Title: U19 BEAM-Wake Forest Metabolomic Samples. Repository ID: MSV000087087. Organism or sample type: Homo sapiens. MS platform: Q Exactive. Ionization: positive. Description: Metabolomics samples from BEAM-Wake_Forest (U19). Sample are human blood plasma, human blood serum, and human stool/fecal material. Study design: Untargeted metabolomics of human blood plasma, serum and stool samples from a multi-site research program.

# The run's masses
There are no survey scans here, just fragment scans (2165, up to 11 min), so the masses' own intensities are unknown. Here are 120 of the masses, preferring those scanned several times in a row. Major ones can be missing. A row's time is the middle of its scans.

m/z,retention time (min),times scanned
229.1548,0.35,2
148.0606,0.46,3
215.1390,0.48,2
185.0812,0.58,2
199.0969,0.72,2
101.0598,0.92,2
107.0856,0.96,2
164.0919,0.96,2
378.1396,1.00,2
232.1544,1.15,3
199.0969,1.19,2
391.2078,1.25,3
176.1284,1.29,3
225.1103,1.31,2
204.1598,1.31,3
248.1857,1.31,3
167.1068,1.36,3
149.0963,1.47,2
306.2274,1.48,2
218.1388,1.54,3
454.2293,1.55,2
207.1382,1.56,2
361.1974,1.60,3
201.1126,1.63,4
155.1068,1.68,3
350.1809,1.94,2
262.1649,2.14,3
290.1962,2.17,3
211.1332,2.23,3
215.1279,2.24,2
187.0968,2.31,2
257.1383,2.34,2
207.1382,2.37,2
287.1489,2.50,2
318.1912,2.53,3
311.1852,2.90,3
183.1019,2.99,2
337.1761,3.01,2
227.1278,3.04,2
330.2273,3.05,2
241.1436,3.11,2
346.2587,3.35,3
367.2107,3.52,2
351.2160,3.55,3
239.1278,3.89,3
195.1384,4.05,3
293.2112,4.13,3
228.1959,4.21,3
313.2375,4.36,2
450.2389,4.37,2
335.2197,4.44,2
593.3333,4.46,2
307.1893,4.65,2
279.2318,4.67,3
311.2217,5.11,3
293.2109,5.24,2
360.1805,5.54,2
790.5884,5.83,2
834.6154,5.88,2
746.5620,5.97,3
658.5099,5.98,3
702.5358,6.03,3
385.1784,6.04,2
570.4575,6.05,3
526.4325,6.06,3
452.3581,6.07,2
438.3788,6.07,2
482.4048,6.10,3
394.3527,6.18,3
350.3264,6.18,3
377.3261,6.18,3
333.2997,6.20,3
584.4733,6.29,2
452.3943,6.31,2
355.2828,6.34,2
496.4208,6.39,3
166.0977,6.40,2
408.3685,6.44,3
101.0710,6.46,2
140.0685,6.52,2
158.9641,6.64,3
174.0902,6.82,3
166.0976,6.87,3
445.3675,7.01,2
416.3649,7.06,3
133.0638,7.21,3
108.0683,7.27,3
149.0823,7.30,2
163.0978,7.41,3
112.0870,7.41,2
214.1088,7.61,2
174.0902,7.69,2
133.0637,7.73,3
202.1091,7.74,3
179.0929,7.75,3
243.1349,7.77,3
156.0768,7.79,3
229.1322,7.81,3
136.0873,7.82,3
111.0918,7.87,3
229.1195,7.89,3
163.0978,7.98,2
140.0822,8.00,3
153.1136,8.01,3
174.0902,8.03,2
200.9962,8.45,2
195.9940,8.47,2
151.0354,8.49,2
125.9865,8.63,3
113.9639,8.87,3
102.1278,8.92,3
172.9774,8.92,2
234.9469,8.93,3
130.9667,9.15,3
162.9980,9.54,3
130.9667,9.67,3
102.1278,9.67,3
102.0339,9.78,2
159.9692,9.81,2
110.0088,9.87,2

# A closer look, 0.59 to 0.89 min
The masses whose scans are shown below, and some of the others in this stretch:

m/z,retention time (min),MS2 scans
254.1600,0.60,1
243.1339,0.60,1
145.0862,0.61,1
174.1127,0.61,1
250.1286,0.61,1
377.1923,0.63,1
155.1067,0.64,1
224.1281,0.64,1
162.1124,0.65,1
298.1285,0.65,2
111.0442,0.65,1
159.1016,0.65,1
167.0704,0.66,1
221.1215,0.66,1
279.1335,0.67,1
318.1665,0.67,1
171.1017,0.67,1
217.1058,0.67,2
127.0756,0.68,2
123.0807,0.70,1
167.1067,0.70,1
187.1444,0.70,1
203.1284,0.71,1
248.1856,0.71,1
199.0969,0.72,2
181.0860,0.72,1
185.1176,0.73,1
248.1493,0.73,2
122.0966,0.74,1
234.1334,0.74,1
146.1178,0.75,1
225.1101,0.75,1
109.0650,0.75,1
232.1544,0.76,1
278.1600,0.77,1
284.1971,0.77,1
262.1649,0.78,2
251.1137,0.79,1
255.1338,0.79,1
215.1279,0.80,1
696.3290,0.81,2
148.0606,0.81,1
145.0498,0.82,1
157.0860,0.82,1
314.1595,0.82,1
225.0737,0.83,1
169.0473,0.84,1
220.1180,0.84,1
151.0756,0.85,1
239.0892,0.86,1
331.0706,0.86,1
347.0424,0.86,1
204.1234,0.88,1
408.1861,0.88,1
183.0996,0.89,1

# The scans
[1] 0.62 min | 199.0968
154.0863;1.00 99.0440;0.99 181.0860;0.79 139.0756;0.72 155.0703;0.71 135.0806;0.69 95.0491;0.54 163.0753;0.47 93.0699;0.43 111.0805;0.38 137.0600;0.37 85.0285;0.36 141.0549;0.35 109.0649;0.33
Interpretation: Composition C10H15O4+; not identified further. A better scan would help confirm this. Estimated probability 0.93.
Peak formulas, by exact mass: 85.0285 = C4H5O2+ | 93.0699 = C7H9+ | 95.0491 = C6H7O+ | 99.0440 = C5H7O2+ | 109.0649 = C7H9O+ loss of C3H6O3 | 111.0805 = C7H11O+ loss of C3H4O3 | 135.0806 = C9H11O+ loss of CH2O2 + H2O | 137.0600 = C8H9O2+ loss of C2H6O2 | 139.0756 = C8H11O2+ loss of C2H4O2 | 141.0549 = C7H9O3+ loss of C3H6O | 155.0703 = C8H11O3+ loss of C2H4O | 163.0753 = C10H11O2+ loss of 2 H2O | 181.0860 = C10H13O3+ loss of H2O

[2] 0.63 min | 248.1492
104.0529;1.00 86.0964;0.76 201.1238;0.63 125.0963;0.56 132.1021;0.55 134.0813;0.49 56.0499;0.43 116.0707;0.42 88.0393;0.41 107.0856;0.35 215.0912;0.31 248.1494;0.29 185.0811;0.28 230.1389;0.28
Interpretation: Best ion formula, uncertain: C11H22NO5+. Estimated probability 0.63.
Peak formulas, by exact mass: 56.0499 = C3H6N+ | 86.0964 = C5H12N+ | 88.0393 = C3H6NO2+ | 107.0856 = C8H11+ | 116.0707 = C5H10NO2+ | 125.0963 = C8H13O+ | 132.1021 = C6H14NO2+ | 134.0813 = C5H12NO3+ | 185.0811 = C9H13O4+ | 230.1389 = C11H20NO4+ loss of H2O | 248.1494 = C11H22NO5+ (precursor)

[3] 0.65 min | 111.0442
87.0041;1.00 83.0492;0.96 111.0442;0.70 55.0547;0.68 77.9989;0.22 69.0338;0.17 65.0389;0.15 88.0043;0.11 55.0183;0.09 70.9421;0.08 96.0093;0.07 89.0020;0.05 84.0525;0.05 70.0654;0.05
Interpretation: C6H7O2+; most likely C6H6O2 as [M+H]+. No structure assigned. Estimated probability 0.79.
Peak formulas, by exact mass: 55.0183 = C3H3O+ loss of C3H4O | 55.0547 = C4H7+ loss of C2O2 | 65.0389 = C5H5+ loss of CH2O2 | 69.0338 = C4H5O+ loss of C2H2O | 83.0492 = C5H7O+ loss of CO | 111.0442 = C6H7O2+ (precursor)

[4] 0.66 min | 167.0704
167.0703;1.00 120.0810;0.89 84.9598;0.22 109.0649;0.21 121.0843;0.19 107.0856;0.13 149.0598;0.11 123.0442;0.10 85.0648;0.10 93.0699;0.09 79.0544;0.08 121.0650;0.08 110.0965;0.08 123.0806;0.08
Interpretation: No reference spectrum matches. No confident formula. Losses from the precursor: H2O to 149.0598, C2H2O3 to 93.0699. Fragments with one fitting formula: 123.0806 C8H11O+, 123.0442 C7H7O2+, 121.0650 C8H9O+, 109.0649 C7H9O+, 107.0856 C8H11+, 93.0699 C7H9+, 85.0648 C5H9O+, 79.0544 C6H7+.

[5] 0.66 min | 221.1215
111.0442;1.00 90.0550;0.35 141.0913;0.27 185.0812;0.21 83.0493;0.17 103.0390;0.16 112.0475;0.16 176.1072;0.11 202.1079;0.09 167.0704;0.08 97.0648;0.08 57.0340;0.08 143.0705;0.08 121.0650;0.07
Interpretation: Best ion formula, uncertain: C9H18NO5+. What was isolated is the M+1 isotope of that ion. Estimated probability 0.66.

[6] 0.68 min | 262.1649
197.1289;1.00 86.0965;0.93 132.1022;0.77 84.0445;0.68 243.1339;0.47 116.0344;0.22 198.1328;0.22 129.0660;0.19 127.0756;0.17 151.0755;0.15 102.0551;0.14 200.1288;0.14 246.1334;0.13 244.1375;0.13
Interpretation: Composition C12H24NO5+; not identified further. Estimated probability 0.98. Likely class: Fatty Acyls. A better scan would help confirm this.
Peak formulas, by exact mass: 84.0445 = C4H6NO+ | 86.0965 = C5H12N+ | 102.0551 = C4H8NO2+ | 116.0344 = C4H6NO3+ | 127.0756 = C7H11O2+ | 132.1022 = C6H14NO2+ | 151.0755 = C9H11O2+ | 200.1288 = C10H18NO3+ loss of C2H6O2 | 246.1334 = C11H20NO5+ loss of CH4

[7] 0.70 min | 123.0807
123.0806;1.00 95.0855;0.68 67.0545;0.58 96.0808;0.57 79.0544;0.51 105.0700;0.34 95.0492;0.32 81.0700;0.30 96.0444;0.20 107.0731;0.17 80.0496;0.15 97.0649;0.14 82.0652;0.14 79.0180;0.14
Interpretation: C8H11O+; most likely C8H10O as [M+H]+. No structure assigned. Estimated probability 0.81.
Peak formulas, by exact mass: 67.0545 = C5H7+ loss of C3H4O | 79.0180 = C5H3O+ loss of C3H8 | 79.0544 = C6H7+ loss of C2H4O | 81.0700 = C6H9+ loss of C2H2O | 95.0492 = C6H7O+ loss of C2H4 | 95.0855 = C7H11+ loss of CO | 97.0649 = C6H9O+ loss of C2H2 | 105.0700 = C8H9+ loss of H2O | 123.0806 = C8H11O+ (precursor)

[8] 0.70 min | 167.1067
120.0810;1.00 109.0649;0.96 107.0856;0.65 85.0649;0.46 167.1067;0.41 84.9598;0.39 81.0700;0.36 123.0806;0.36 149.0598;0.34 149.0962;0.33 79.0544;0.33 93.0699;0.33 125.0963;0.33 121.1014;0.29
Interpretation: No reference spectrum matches. No confident formula. Losses from the precursor: H2O to 149.0962, C2H2O to 125.0963, CH2O2 to 121.1014, C2H4O2 to 107.0856. Fragments with one fitting formula: 149.0962 C10H13O+, 125.0963 C8H13O+, 123.0806 C8H11O+, 121.1014 C9H13+, 120.0810 C8H10N+, 109.0649 C7H9O+, 107.0856 C8H11+, 93.0699 C7H9+, 85.0649 C5H9O+, 81.0700 C6H9+, 79.0544 C6H7+.

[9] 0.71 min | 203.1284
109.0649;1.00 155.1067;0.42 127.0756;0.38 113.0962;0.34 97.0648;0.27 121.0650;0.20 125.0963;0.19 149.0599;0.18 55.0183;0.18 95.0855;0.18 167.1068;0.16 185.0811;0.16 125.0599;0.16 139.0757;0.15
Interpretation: C10H19O4+; most likely C10H18O4 as [M+H]+. No structure assigned. Estimated probability 0.88.
Peak formulas, by exact mass: 55.0183 = C3H3O+ | 95.0855 = C7H11+ | 97.0648 = C6H9O+ | 109.0649 = C7H9O+ | 113.0962 = C7H13O+ loss of C3H6O3 | 121.0650 = C8H9O+ | 125.0599 = C7H9O2+ | 125.0963 = C8H13O+ loss of C2H6O3 | 127.0756 = C7H11O2+ loss of C3H8O2 | 139.0757 = C8H11O2+ | 155.1067 = C9H15O2+ loss of CH4O2 | 167.1068 = C10H15O2+ loss of 2 H2O

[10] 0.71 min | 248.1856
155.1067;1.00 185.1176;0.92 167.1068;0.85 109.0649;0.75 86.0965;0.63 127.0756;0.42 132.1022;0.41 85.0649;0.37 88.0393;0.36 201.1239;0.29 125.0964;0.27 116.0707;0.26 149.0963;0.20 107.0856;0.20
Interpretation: Best ion formula, uncertain: C12H26NO4+. Estimated probability 0.78.
Peak formulas, by exact mass: 85.0649 = C5H9O+ | 107.0856 = C8H11+ | 109.0649 = C7H9O+ | 125.0964 = C8H13O+ | 127.0756 = C7H11O2+ | 149.0963 = C10H13O+ | 155.1067 = C9H15O2+ | 167.1068 = C10H15O2+ | 185.1176 = C10H17O3+

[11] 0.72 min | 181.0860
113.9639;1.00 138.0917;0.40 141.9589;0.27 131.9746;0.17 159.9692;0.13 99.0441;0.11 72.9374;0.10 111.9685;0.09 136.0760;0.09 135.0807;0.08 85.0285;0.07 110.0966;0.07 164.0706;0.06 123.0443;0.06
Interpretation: Composition C10H13O3+; not identified further. May be an in-source fragment. Much of the strong signal is not assigned to this ion.

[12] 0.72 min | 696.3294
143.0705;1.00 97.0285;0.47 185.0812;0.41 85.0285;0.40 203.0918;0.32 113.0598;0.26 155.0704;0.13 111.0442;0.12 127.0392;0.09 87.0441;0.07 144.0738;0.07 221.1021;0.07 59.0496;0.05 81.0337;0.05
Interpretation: C27H54NO19+; most likely C27H50O19 as [M+NH4]+. No structure assigned. Estimated probability 0.81.
Peak formulas, by exact mass: 59.0496 = C3H7O+ | 81.0337 = C5H5O+ | 85.0285 = C4H5O2+ | 87.0441 = C4H7O2+ | 97.0285 = C5H5O2+ | 111.0442 = C6H7O2+ | 113.0598 = C6H9O2+ | 127.0392 = C6H7O3+ | 143.0705 = C7H11O3+ | 155.0704 = C8H11O3+ | 185.0812 = C9H13O4+ | 203.0918 = C9H15O5+ | 221.1021 = C9H17O6+

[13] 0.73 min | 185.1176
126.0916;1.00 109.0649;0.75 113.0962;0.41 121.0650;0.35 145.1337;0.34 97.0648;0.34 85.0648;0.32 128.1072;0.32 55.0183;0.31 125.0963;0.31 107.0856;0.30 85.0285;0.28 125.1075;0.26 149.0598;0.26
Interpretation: Elutes with scan 9, and together they fit one molecule, C10H18O4, as [M+H]+ there and [M+H-H2O]+ here. Without that clue: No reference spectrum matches. No confident formula. Losses from the precursor: C2H4O2 to 125.0963. Fragments with one fitting formula: 128.1072 C7H14NO+, 126.0916 C7H12NO+, 125.1075 C7H13N2+, 125.0963 C8H13O+, 113.0962 C7H13O+, 109.0649 C7H9O+, 107.0856 C8H11+, 97.0648 C6H9O+, 85.0648 C5H9O+, 85.0285 C4H5O2+, 55.0183 C3H3O+.

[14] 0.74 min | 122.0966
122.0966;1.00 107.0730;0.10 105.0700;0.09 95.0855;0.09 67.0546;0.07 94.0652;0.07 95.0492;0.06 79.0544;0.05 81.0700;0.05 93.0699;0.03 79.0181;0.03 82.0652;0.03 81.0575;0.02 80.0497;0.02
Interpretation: Composition C8H12N+; not identified further. A better scan would help confirm this. Estimated probability 0.97.
Peak formulas, by exact mass: 67.0546 = C5H7+ loss of C3H5N | 79.0544 = C6H7+ loss of C2H5N | 80.0497 = C5H6N+ loss of C3H6 | 81.0700 = C6H9+ loss of C2H3N | 82.0652 = C5H8N+ loss of C3H4 | 93.0699 = C7H9+ loss of CH3N | 94.0652 = C6H8N+ loss of C2H4 | 95.0855 = C7H11+ loss of HCN | 105.0700 = C8H9+ loss of NH3 | 107.0730 = C7H9N+• | 122.0966 = C8H12N+ (precursor)

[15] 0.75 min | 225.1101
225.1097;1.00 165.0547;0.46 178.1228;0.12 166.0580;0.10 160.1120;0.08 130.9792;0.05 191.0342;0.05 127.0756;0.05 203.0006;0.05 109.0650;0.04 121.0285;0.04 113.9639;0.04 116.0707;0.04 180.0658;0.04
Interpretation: Appears at about the same time as scan 9, and the two masses fit one molecule, C10H18O4, as [M+H]+ there and [M+Na]+ here. So this ion is probably C10H18NaO4+.

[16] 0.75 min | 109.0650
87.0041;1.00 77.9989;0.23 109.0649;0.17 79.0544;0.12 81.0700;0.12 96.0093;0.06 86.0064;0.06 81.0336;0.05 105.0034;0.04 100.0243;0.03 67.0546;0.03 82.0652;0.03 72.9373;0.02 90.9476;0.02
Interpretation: Composition C7H9O+; not identified further. This ion alone may not settle the call. Much of the strong signal is not assigned to this ion.

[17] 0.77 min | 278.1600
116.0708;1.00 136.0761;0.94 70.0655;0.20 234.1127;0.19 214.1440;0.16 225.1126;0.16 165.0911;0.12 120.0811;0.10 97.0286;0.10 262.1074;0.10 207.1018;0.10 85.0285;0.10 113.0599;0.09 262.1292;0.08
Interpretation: C12H24NO6+; most likely C12H23NO6 as [M+H]+. No structure assigned. Estimated probability 0.77.
Peak formulas, by exact mass: 70.0655 = C4H8N+ | 85.0285 = C4H5O2+ | 97.0286 = C5H5O2+ | 113.0599 = C6H9O2+ | 116.0708 = C5H10NO2+ | 120.0811 = C8H10N+ | 136.0761 = C8H10NO+ | 165.0911 = C10H13O2+ | 207.1018 = C12H15O3+ | 214.1440 = C11H20NO3+ loss of CH2O2 + H2O | 225.1126 = C12H17O4+ loss of 2 H2O + NH3 | 262.1292 = C11H20NO6+ loss of CH4

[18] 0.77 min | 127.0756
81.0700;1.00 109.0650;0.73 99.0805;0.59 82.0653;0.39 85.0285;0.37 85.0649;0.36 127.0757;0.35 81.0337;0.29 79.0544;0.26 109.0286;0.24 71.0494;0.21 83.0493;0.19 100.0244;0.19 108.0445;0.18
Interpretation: C7H11O2+; most likely C7H10O2 as [M+H]+. No structure assigned. Estimated probability 0.84.
Peak formulas, by exact mass: 71.0494 = C4H7O+ loss of C3H4O | 79.0544 = C6H7+ loss of CH4O2 | 81.0337 = C5H5O+ loss of C2H6O | 81.0700 = C6H9+ loss of CH2O2 | 83.0493 = C5H7O+ loss of C2H4O | 85.0285 = C4H5O2+ loss of C3H6 | 85.0649 = C5H9O+ loss of C2H2O | 99.0805 = C6H11O+ loss of CO | 109.0650 = C7H9O+ loss of H2O | 127.0757 = C7H11O2+ (precursor)

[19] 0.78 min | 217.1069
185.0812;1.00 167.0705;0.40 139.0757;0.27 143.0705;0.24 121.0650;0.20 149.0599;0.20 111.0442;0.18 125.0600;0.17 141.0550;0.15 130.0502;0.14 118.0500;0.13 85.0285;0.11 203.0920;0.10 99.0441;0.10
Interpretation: C10H17O5+; most likely C10H16O5 as [M+H]+. No structure assigned. Estimated probability 0.84.
Peak formulas, by exact mass: 85.0285 = C4H5O2+ | 99.0441 = C5H7O2+ | 111.0442 = C6H7O2+ | 121.0650 = C8H9O+ | 125.0600 = C7H9O2+ loss of C3H8O3 | 139.0757 = C8H11O2+ loss of C2H6O3 | 141.0550 = C7H9O3+ loss of C3H8O2 | 143.0705 = C7H11O3+ loss of C3H6O2 | 149.0599 = C9H9O2+ | 167.0705 = C9H11O3+ | 185.0812 = C9H13O4+ loss of CH4O | 203.0920 = C9H15O5+ loss of CH2

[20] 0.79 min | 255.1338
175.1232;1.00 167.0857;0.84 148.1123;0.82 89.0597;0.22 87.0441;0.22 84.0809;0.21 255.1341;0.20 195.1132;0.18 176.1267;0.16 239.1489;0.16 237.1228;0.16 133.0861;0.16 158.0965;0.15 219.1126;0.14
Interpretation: Best ion formula, uncertain: C12H19N2O4+. Estimated probability 0.63.
Peak formulas, by exact mass: 84.0809 = C5H10N+ | 87.0441 = C4H7O2+ | 89.0597 = C4H9O2+ | 133.0861 = C6H13O3+ | 148.1123 = C10H14N+ | 158.0965 = C11H12N+ | 175.1232 = C11H15N2+ loss of CH4O4 | 195.1132 = C10H15N2O2+ loss of C2H4O2 | 219.1126 = C12H15N2O2+ loss of 2 H2O | 237.1228 = C12H17N2O3+ loss of H2O | 255.1341 = C12H19N2O4+ (precursor)

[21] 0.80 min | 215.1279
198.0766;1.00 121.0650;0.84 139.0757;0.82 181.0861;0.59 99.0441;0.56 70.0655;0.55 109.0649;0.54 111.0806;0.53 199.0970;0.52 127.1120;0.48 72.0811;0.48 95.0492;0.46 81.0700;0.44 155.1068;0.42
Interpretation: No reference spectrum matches. No confident formula. Losses from the precursor: C2H4O2 to 155.1068. Fragments with one fitting formula: 155.1068 C9H15O2+, 139.0757 C8H11O2+, 127.1120 C8H15O+, 111.0806 C7H11O+, 109.0649 C7H9O+, 99.0441 C5H7O2+, 95.0492 C6H7O+, 81.0700 C6H9+, 72.0811 C4H10N+, 70.0655 C4H8N+.

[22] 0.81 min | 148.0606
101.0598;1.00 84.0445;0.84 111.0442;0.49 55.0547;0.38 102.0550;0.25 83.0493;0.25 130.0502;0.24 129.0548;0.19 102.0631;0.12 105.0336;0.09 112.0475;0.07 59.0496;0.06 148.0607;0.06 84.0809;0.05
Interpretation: [M+H]+ of C5H9NO4; best candidate, uncertain: glutamic acid, NC(CCC(=O)O)C(=O)O.

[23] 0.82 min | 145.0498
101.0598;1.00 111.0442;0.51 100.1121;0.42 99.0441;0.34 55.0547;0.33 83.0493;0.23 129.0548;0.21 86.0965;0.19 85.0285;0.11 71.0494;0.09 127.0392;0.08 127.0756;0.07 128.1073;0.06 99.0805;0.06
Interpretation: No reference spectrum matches. No confident formula. Losses from the precursor: CO2 to 101.0598, CH2O2 to 99.0441, C2H4O2 to 85.0285. Fragments with one fitting formula: 129.0548 C6H9O3+, 127.0392 C6H7O3+, 111.0442 C6H7O2+, 101.0598 C5H9O2+, 99.0441 C5H7O2+, 85.0285 C4H5O2+, 83.0493 C5H7O+, 71.0494 C4H7O+, 55.0547 C4H7+.

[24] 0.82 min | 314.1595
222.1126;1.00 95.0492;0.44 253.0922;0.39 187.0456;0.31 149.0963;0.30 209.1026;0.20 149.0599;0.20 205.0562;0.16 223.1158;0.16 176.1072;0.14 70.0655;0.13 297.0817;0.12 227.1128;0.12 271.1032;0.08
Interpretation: Best ion formula, uncertain: C15H24NO6+. This ion alone may not settle the call. Estimated probability 0.62.
Peak formulas, by exact mass: 70.0655 = C4H8N+ | 95.0492 = C6H7O+ | 149.0599 = C9H9O2+ | 149.0963 = C10H13O+ | 176.1072 = C11H14NO+ | 209.1026 = C8H17O6+ | 222.1126 = C12H16NO3+ loss of C3H8O3

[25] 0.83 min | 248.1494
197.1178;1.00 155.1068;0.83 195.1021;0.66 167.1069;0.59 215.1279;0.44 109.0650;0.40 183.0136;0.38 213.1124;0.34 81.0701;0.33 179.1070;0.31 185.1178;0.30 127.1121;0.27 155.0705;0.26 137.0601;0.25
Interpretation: Composition C11H22NO5+; not identified further. Estimated probability 0.99.
Peak formulas, by exact mass: 81.0701 = C6H9+ | 109.0650 = C7H9O+ | 127.1121 = C8H15O+ | 137.0601 = C8H9O2+ | 155.0705 = C8H11O3+ | 155.1068 = C9H15O2+ loss of C2H7NO3 | 167.1069 = C10H15O2+ | 185.1178 = C10H17O3+ loss of CH5NO2 | 195.1021 = C11H15O3+ loss of 2 H2O + NH3 | 213.1124 = C11H17O4+ loss of H2O + NH3

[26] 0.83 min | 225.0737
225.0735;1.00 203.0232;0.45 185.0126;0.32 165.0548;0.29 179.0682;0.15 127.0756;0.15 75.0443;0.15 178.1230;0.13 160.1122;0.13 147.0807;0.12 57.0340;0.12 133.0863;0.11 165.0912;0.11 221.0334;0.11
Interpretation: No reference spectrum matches. No confident formula. Losses from the precursor: CH2O2 to 179.0682. Fragments with one fitting formula: 133.0863 C6H13O3+, 127.0756 C7H11O2+, 75.0443 C3H7O2+, 57.0340 C3H5O+.

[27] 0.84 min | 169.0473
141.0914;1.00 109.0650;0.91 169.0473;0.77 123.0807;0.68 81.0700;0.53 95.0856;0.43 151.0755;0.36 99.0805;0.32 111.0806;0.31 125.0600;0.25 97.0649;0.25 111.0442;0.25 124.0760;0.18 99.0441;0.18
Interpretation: Best ion formula, uncertain: C6H10NaO4+. A better scan would help confirm this. Much of the strong signal is not assigned to this ion.

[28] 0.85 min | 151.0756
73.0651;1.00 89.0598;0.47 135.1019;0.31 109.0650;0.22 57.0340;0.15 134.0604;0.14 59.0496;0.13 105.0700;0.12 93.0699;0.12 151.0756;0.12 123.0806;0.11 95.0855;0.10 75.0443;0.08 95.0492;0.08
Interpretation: Composition C9H11O2+; not identified further. A better scan would help confirm this.

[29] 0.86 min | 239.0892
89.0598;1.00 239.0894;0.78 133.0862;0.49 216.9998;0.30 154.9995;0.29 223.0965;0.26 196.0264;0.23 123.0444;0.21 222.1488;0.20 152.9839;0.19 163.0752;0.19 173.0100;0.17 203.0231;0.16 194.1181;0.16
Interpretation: Best ion formula, uncertain: C10H16NaO5+. This ion alone may not settle the call. Estimated probability 0.62.
Peak formulas, by exact mass: 89.0598 = C4H9O2+ | 123.0444 = C7H7O2+ | 133.0862 = C6H13O3+ | 163.0752 = C10H11O2+ | 239.0894 = C10H16NaO5+ (precursor)

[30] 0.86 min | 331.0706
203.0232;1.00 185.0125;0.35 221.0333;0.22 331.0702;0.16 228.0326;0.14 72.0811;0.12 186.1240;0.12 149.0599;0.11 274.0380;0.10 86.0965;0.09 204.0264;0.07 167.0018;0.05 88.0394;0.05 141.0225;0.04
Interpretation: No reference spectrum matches. No confident formula. Losses from the precursor: C6H10O4 to 185.0125. Fragments with one fitting formula: 86.0965 C5H12N+, 72.0811 C4H10N+.

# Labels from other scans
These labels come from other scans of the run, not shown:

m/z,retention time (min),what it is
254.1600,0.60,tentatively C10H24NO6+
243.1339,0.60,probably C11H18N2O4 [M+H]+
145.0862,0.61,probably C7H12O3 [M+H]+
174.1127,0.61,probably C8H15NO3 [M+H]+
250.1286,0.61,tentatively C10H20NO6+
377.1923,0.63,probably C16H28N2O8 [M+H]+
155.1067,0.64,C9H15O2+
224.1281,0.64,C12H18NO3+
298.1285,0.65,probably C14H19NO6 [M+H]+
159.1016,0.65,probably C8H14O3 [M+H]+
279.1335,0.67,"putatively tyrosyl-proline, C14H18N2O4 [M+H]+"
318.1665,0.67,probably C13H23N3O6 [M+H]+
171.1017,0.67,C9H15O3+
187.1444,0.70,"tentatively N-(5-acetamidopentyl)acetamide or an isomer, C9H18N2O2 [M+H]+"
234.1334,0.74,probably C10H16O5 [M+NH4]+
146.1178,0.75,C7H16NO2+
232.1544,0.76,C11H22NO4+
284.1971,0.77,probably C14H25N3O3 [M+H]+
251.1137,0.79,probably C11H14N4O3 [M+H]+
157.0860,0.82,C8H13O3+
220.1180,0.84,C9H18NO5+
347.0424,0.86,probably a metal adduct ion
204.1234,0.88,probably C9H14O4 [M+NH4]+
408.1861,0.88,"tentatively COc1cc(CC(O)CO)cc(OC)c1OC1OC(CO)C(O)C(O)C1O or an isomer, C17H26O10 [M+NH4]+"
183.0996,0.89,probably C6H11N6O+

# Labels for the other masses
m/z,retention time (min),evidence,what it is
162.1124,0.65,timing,probably [M+NH4]+ of the molecule that gives 145.0862 (C7H12O3)
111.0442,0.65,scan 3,probably C6H6O2 [M+H]+
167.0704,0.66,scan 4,unknown
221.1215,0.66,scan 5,perhaps an isotope peak of C9H18NO5+
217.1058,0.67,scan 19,probably C10H16O5 [M+H]+
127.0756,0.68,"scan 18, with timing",probably [M+H-H2O]+ of the molecule that gives 145.0862 (C7H12O3)
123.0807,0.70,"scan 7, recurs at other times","probably C8H10O [M+H]+ (perhaps background, or a peak's tail)"
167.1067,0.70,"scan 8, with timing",probably [M+H-2H2O]+ of the molecule that gives 203.1284 (C10H18O4)
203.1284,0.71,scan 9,probably C10H18O4 [M+H]+
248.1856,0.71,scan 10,tentatively C12H26NO4+
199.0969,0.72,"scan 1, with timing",probably [M+H-H2O]+ of the molecule that gives 234.1334 (C10H16O5)
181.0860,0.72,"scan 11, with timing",probably [M+H-2H2O]+ of the molecule that gives 234.1334 (C10H16O5)
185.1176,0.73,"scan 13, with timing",probably [M+H-H2O]+ of the molecule that gives 203.1284 (C10H18O4)
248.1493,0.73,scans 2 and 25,tentatively C11H22NO5+
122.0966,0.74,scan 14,probably C8H12N+
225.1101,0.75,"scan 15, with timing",probably [M+Na]+ of the molecule that gives 203.1284 (C10H18O4)
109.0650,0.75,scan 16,probably C7H9O+ (the spectrum may be mixed)
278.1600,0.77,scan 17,probably C12H23NO6 [M+H]+
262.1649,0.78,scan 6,probably C12H24NO5+
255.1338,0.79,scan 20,tentatively C12H19N2O4+
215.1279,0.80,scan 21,unknown
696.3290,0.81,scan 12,probably C27H50O19 [M+NH4]+
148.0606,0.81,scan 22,"tentatively glutamic acid, C5H9NO4 [M+H]+"
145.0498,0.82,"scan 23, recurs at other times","unknown (perhaps background, or a peak's tail)"
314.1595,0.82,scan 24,tentatively C15H24NO6+
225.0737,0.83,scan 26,unknown
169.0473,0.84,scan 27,tentatively C6H10NaO4+ (the spectrum may be mixed)
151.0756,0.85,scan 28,probably C9H11O2+
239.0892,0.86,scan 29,tentatively C10H16NaO5+
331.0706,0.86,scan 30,unknown

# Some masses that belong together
- At 0.61 min, 3 masses probably come from one molecule, C7H12O3: 145.0862 [M+H]+, 162.1124 [M+NH4]+ and 127.0756 [M+H-H2O]+.
- At 0.71 min, 4 masses probably come from one molecule, C10H18O4: 203.1284 [M+H]+, 225.1101 [M+Na]+, 185.1176 [M+H-H2O]+ and 167.1067 [M+H-2H2O]+.
- At 0.74 min, 3 masses probably come from one molecule, C10H16O5: 234.1334 [M+NH4]+, 199.0969 [M+H-H2O]+ and 181.0860 [M+H-2H2O]+.